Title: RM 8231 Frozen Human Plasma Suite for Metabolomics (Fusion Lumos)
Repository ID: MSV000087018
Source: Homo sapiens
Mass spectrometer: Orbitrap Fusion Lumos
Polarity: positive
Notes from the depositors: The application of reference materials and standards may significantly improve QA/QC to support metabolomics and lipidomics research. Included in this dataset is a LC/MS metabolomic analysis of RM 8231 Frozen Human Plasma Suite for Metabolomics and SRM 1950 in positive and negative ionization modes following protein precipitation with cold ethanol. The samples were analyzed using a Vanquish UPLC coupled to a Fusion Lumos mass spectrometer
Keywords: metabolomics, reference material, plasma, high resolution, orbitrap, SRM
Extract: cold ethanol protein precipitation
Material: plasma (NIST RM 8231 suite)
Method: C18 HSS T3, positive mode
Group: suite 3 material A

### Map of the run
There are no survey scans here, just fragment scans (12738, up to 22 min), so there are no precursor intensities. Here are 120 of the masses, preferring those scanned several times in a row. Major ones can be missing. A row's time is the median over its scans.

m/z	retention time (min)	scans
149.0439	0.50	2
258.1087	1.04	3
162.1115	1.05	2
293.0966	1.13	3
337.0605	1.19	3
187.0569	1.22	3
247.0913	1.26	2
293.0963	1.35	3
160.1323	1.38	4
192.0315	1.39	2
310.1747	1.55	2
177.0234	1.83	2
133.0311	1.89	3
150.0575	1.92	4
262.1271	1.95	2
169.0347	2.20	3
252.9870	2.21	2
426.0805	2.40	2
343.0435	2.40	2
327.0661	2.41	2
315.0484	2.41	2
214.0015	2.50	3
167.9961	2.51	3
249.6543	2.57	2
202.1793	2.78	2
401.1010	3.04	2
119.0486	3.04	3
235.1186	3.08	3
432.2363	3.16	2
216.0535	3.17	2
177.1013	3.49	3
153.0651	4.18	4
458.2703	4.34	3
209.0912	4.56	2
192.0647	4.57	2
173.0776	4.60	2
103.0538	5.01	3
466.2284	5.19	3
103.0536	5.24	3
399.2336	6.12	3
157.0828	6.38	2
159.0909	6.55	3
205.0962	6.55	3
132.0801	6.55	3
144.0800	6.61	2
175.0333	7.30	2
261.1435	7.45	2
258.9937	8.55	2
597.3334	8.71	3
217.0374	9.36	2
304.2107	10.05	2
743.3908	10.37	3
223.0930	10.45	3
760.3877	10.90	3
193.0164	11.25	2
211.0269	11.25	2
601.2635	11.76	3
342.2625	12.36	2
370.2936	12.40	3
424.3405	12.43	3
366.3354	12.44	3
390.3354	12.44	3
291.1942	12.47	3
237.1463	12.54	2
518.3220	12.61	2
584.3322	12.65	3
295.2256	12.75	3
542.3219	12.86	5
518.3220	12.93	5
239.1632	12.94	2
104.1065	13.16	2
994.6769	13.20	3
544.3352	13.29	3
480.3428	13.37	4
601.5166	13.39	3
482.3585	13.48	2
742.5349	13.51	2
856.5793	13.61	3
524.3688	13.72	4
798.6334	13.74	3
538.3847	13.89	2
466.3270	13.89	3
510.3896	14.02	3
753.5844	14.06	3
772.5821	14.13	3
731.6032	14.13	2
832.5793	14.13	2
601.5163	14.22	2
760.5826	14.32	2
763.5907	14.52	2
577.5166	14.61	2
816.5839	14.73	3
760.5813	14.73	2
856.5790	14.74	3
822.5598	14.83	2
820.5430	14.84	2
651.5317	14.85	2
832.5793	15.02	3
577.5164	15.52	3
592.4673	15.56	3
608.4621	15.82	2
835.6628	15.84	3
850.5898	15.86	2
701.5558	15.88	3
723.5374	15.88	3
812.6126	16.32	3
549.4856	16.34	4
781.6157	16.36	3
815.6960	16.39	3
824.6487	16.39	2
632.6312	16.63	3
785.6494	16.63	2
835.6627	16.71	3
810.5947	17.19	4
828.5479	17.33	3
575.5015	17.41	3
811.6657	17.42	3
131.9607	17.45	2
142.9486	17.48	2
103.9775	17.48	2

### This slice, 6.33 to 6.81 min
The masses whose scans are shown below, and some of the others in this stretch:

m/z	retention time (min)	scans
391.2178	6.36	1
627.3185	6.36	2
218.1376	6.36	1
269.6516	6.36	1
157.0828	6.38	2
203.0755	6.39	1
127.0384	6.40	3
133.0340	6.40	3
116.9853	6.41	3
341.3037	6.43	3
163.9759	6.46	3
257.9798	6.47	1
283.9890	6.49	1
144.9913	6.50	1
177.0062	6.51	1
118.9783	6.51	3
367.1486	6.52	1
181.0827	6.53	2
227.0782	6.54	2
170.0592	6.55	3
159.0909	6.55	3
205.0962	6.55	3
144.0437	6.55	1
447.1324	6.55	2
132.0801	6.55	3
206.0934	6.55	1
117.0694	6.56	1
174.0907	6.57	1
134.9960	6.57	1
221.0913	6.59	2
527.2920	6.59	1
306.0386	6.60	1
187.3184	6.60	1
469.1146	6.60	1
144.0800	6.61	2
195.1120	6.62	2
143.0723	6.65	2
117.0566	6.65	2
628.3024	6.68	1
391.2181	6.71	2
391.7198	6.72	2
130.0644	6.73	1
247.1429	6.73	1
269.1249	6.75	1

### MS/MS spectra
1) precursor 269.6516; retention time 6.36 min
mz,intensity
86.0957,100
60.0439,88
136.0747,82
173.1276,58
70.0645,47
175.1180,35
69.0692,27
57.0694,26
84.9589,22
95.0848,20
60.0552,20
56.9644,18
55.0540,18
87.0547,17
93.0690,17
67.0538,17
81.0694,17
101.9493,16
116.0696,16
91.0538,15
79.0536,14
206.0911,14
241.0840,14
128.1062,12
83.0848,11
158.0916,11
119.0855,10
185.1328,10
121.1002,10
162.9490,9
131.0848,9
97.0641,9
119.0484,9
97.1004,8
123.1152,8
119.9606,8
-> Fragments with one fitting formula: 69.0692 C5H9+, 67.0538 C5H7+, 60.0439 C2H6NO+, 57.0694 C4H9+, 55.0540 C4H7+.

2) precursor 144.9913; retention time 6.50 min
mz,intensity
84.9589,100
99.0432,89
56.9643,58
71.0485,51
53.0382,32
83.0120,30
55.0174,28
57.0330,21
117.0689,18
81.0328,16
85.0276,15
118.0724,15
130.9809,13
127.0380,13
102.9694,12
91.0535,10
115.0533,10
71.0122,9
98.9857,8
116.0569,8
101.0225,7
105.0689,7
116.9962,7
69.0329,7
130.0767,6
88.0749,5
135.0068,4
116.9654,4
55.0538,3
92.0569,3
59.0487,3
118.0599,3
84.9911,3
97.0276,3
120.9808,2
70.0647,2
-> Fragments with one fitting formula: 83.0120 C4H3O2+, 71.0122 C3H3O2+.

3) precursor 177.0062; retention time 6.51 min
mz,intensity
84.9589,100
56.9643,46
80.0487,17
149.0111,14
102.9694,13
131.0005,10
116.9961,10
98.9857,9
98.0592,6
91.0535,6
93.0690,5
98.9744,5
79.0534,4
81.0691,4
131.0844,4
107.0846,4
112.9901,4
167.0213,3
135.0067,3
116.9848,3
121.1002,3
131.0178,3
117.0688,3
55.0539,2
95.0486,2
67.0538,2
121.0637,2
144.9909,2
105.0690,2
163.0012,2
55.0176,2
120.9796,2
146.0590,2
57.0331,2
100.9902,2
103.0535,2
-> Probably not a sample metabolite as such: calcium adduct ion, CaC4H9O5+.

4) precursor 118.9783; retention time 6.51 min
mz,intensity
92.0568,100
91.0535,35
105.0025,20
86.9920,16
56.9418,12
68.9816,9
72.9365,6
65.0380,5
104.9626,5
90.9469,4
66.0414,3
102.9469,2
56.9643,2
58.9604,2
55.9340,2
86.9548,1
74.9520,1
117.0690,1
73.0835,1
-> Probably not a sample metabolite as such: iron adduct ion, FeC2H7O2+. This scan alone may not settle the call.

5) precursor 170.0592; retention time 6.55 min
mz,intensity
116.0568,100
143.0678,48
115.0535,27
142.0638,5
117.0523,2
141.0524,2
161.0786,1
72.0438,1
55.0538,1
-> Tentative composition C11H8NO+. Much of the strong signal is not assigned to this ion.

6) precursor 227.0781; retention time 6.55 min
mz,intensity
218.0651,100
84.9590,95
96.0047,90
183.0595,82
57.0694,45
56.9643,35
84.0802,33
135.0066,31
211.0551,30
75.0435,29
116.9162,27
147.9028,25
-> Ion formula C11H12N2NaO2+; adduct and structure open. Much of the strong signal is not assigned to this ion.

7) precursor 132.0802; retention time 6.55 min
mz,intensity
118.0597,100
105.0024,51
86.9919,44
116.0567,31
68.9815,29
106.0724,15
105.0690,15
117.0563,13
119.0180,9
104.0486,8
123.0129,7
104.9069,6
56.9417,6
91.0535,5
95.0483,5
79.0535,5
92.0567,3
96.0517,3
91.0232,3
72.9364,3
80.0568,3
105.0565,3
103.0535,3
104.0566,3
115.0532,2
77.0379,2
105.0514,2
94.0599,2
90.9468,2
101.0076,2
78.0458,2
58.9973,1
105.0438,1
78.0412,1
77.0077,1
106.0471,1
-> Ion formula C9H10N+; adduct and structure open. Much of the strong signal is not assigned to this ion.

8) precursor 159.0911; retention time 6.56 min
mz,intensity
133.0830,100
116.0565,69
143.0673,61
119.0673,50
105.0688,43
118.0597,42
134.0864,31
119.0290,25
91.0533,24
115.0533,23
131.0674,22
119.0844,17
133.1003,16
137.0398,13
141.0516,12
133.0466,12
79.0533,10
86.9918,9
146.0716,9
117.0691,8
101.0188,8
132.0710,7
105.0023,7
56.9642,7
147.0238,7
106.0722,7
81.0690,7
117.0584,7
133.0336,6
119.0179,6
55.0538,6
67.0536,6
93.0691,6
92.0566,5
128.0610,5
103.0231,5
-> Ion formula C10H11N2+; adduct and structure open. This scan alone may not settle the call. Much of the strong signal is not assigned to this ion.

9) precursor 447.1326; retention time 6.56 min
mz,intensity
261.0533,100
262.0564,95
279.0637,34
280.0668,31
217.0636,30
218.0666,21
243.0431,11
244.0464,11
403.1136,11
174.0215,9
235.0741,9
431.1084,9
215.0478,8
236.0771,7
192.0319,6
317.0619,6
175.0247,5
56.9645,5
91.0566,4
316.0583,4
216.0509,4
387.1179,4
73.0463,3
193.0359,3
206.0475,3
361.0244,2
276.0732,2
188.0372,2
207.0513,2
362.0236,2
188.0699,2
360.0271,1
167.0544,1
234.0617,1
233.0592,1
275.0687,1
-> Candidate ion formulas, none certain: C25H20FN2O5+, score 0.19.

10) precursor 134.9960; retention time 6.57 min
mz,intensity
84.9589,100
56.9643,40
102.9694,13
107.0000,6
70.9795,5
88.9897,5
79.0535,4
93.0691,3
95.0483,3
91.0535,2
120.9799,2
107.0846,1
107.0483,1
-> Probably not a sample metabolite as such: calcium adduct ion, CaC2H7O4+.

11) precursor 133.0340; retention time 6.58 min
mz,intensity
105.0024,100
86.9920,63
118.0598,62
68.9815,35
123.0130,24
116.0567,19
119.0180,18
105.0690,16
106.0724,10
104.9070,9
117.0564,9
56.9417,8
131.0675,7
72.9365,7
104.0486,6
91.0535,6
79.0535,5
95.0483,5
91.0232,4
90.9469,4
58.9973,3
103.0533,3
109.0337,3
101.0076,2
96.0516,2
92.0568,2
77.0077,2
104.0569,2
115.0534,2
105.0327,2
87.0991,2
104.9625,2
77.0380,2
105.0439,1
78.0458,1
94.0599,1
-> Probably not a sample metabolite as such: magnesium adduct ion, MgC3H9O4+.

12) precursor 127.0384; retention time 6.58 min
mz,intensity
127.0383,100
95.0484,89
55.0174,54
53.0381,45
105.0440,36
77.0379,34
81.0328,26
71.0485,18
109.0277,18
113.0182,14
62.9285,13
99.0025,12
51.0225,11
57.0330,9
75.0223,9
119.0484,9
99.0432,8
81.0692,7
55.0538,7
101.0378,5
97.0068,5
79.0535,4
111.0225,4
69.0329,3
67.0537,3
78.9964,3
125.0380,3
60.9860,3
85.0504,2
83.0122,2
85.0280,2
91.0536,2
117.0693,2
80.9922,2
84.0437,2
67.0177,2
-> Ion formula C6H7O3+; adduct and structure open.

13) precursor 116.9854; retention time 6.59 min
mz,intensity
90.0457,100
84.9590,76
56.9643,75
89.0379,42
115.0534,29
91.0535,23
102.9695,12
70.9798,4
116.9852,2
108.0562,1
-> Reads as inorganic or metal-containing ion.

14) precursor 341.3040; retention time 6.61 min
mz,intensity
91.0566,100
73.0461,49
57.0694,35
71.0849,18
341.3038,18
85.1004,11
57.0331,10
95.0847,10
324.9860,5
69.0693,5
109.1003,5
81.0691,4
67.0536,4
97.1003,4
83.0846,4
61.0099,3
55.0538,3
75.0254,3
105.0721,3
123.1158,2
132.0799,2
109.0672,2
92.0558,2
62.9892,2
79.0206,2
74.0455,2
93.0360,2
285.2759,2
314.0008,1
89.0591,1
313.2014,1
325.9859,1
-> Ion formula C21H41O3+; adduct and structure open. This scan alone may not settle the call. Much of the strong signal is not assigned to this ion.

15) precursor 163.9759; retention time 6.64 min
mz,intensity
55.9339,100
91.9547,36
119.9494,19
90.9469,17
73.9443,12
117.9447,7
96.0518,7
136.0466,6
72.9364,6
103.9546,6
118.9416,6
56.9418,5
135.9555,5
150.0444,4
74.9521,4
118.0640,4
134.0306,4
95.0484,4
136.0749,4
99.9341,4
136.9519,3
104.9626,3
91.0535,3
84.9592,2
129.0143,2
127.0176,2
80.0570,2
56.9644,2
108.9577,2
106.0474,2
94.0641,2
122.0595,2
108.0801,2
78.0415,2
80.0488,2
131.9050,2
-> Reads as inorganic or metal-containing ion.

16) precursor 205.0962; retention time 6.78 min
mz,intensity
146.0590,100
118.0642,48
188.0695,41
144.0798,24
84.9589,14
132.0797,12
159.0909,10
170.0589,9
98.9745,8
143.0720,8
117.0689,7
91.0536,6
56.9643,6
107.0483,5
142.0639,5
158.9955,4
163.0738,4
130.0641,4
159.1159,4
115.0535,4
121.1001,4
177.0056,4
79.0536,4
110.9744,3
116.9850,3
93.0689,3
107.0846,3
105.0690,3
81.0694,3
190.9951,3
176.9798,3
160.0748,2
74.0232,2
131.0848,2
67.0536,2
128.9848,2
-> Tentative: Tryptophan (C11H12N2O2, [M+H]+), NC(Cc1c[nH]c2ccccc12)C(=O)O, or a close isomer.
Peak assignments: 188.0695 C11H10NO2+ (NH3 lost); 170.0589 C11H8NO+ (H2O + NH3 lost); 160.0748 C10H10NO+ (CH3NO lost); 159.0909 C10H11N2+ (CH2O2 lost); 146.0590 C9H8NO+ (C2H5NO lost); 144.0798 C10H10N+ (CH3NO2 lost); 142.0639 C10H8N+ (CH5NO2 lost); 132.0797 C9H10N+ (C2H3NO2 lost); 130.0641 C9H8N+ (C2H5NO2 lost); 118.0642 C8H8N+ (C3H5NO2 lost); 117.0689 C9H9+ (C2H4N2O2 lost); 115.0535 C9H7+ (C2H6N2O2 lost); 91.0536 C7H7+ (C4H6N2O2 lost); 74.0232 C2H4NO2+ (C9H9N lost)

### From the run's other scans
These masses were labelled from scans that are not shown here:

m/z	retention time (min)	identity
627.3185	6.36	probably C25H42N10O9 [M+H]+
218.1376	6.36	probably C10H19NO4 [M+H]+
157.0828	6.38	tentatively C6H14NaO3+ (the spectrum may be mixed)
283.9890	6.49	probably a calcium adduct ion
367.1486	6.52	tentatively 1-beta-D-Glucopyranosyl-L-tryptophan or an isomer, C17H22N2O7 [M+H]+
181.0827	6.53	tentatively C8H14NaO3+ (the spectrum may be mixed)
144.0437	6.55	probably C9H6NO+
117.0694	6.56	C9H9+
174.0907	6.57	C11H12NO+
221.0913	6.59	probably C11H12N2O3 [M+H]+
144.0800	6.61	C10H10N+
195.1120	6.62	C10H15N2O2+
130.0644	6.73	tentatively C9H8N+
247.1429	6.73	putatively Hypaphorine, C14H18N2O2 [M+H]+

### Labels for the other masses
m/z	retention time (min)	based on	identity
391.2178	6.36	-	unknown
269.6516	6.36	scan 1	unknown
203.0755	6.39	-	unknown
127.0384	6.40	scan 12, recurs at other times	probably C6H7O3+ (perhaps background, or a peak's tail)
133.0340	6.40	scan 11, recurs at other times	probably a magnesium adduct ion (perhaps background, or a peak's tail)
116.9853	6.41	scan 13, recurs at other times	probably an inorganic or metal-containing ion (perhaps background, or a peak's tail)
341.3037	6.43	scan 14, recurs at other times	probably C21H41O3+ (the spectrum may be mixed) (perhaps background, or a peak's tail)
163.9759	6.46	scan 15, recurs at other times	probably an inorganic or metal-containing ion (perhaps background, or a peak's tail)
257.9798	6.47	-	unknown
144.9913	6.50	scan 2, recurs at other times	unknown (perhaps background, or a peak's tail)
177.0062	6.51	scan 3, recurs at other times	probably a calcium adduct ion (perhaps background, or a peak's tail)
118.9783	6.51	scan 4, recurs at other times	probably an iron adduct ion (perhaps background, or a peak's tail)
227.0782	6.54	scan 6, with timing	probably [M+Na]+ of the molecule that gives 205.0962 (tentatively Tryptophan or an isomer)
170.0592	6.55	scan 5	tentatively C11H8NO+ (the spectrum may be mixed)
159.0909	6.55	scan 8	probably C10H11N2+ (the spectrum may be mixed)
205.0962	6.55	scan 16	tentatively Tryptophan or an isomer, C11H12N2O2 [M+H]+
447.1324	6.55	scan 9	unknown
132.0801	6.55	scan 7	probably C9H10N+ (the spectrum may be mixed)
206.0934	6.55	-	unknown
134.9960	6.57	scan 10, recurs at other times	probably a calcium adduct ion (perhaps background, or a peak's tail)
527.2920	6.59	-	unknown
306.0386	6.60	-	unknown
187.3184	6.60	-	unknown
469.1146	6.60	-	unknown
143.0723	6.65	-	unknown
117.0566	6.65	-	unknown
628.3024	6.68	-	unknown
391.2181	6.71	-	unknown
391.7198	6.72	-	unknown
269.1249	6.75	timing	probably [M+Na]+ of the molecule that gives 247.1429 (putatively Hypaphorine)

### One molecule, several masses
- At 6.55 min, 2 masses probably come from one molecule, tentatively Tryptophan or an isomer (C11H12N2O2): 205.0962 [M+H]+ and 227.0782 [M+Na]+.
- At 6.73 min, 2 masses probably come from one molecule, putatively Hypaphorine (C14H18N2O2): 247.1429 [M+H]+ and 269.1249 [M+Na]+.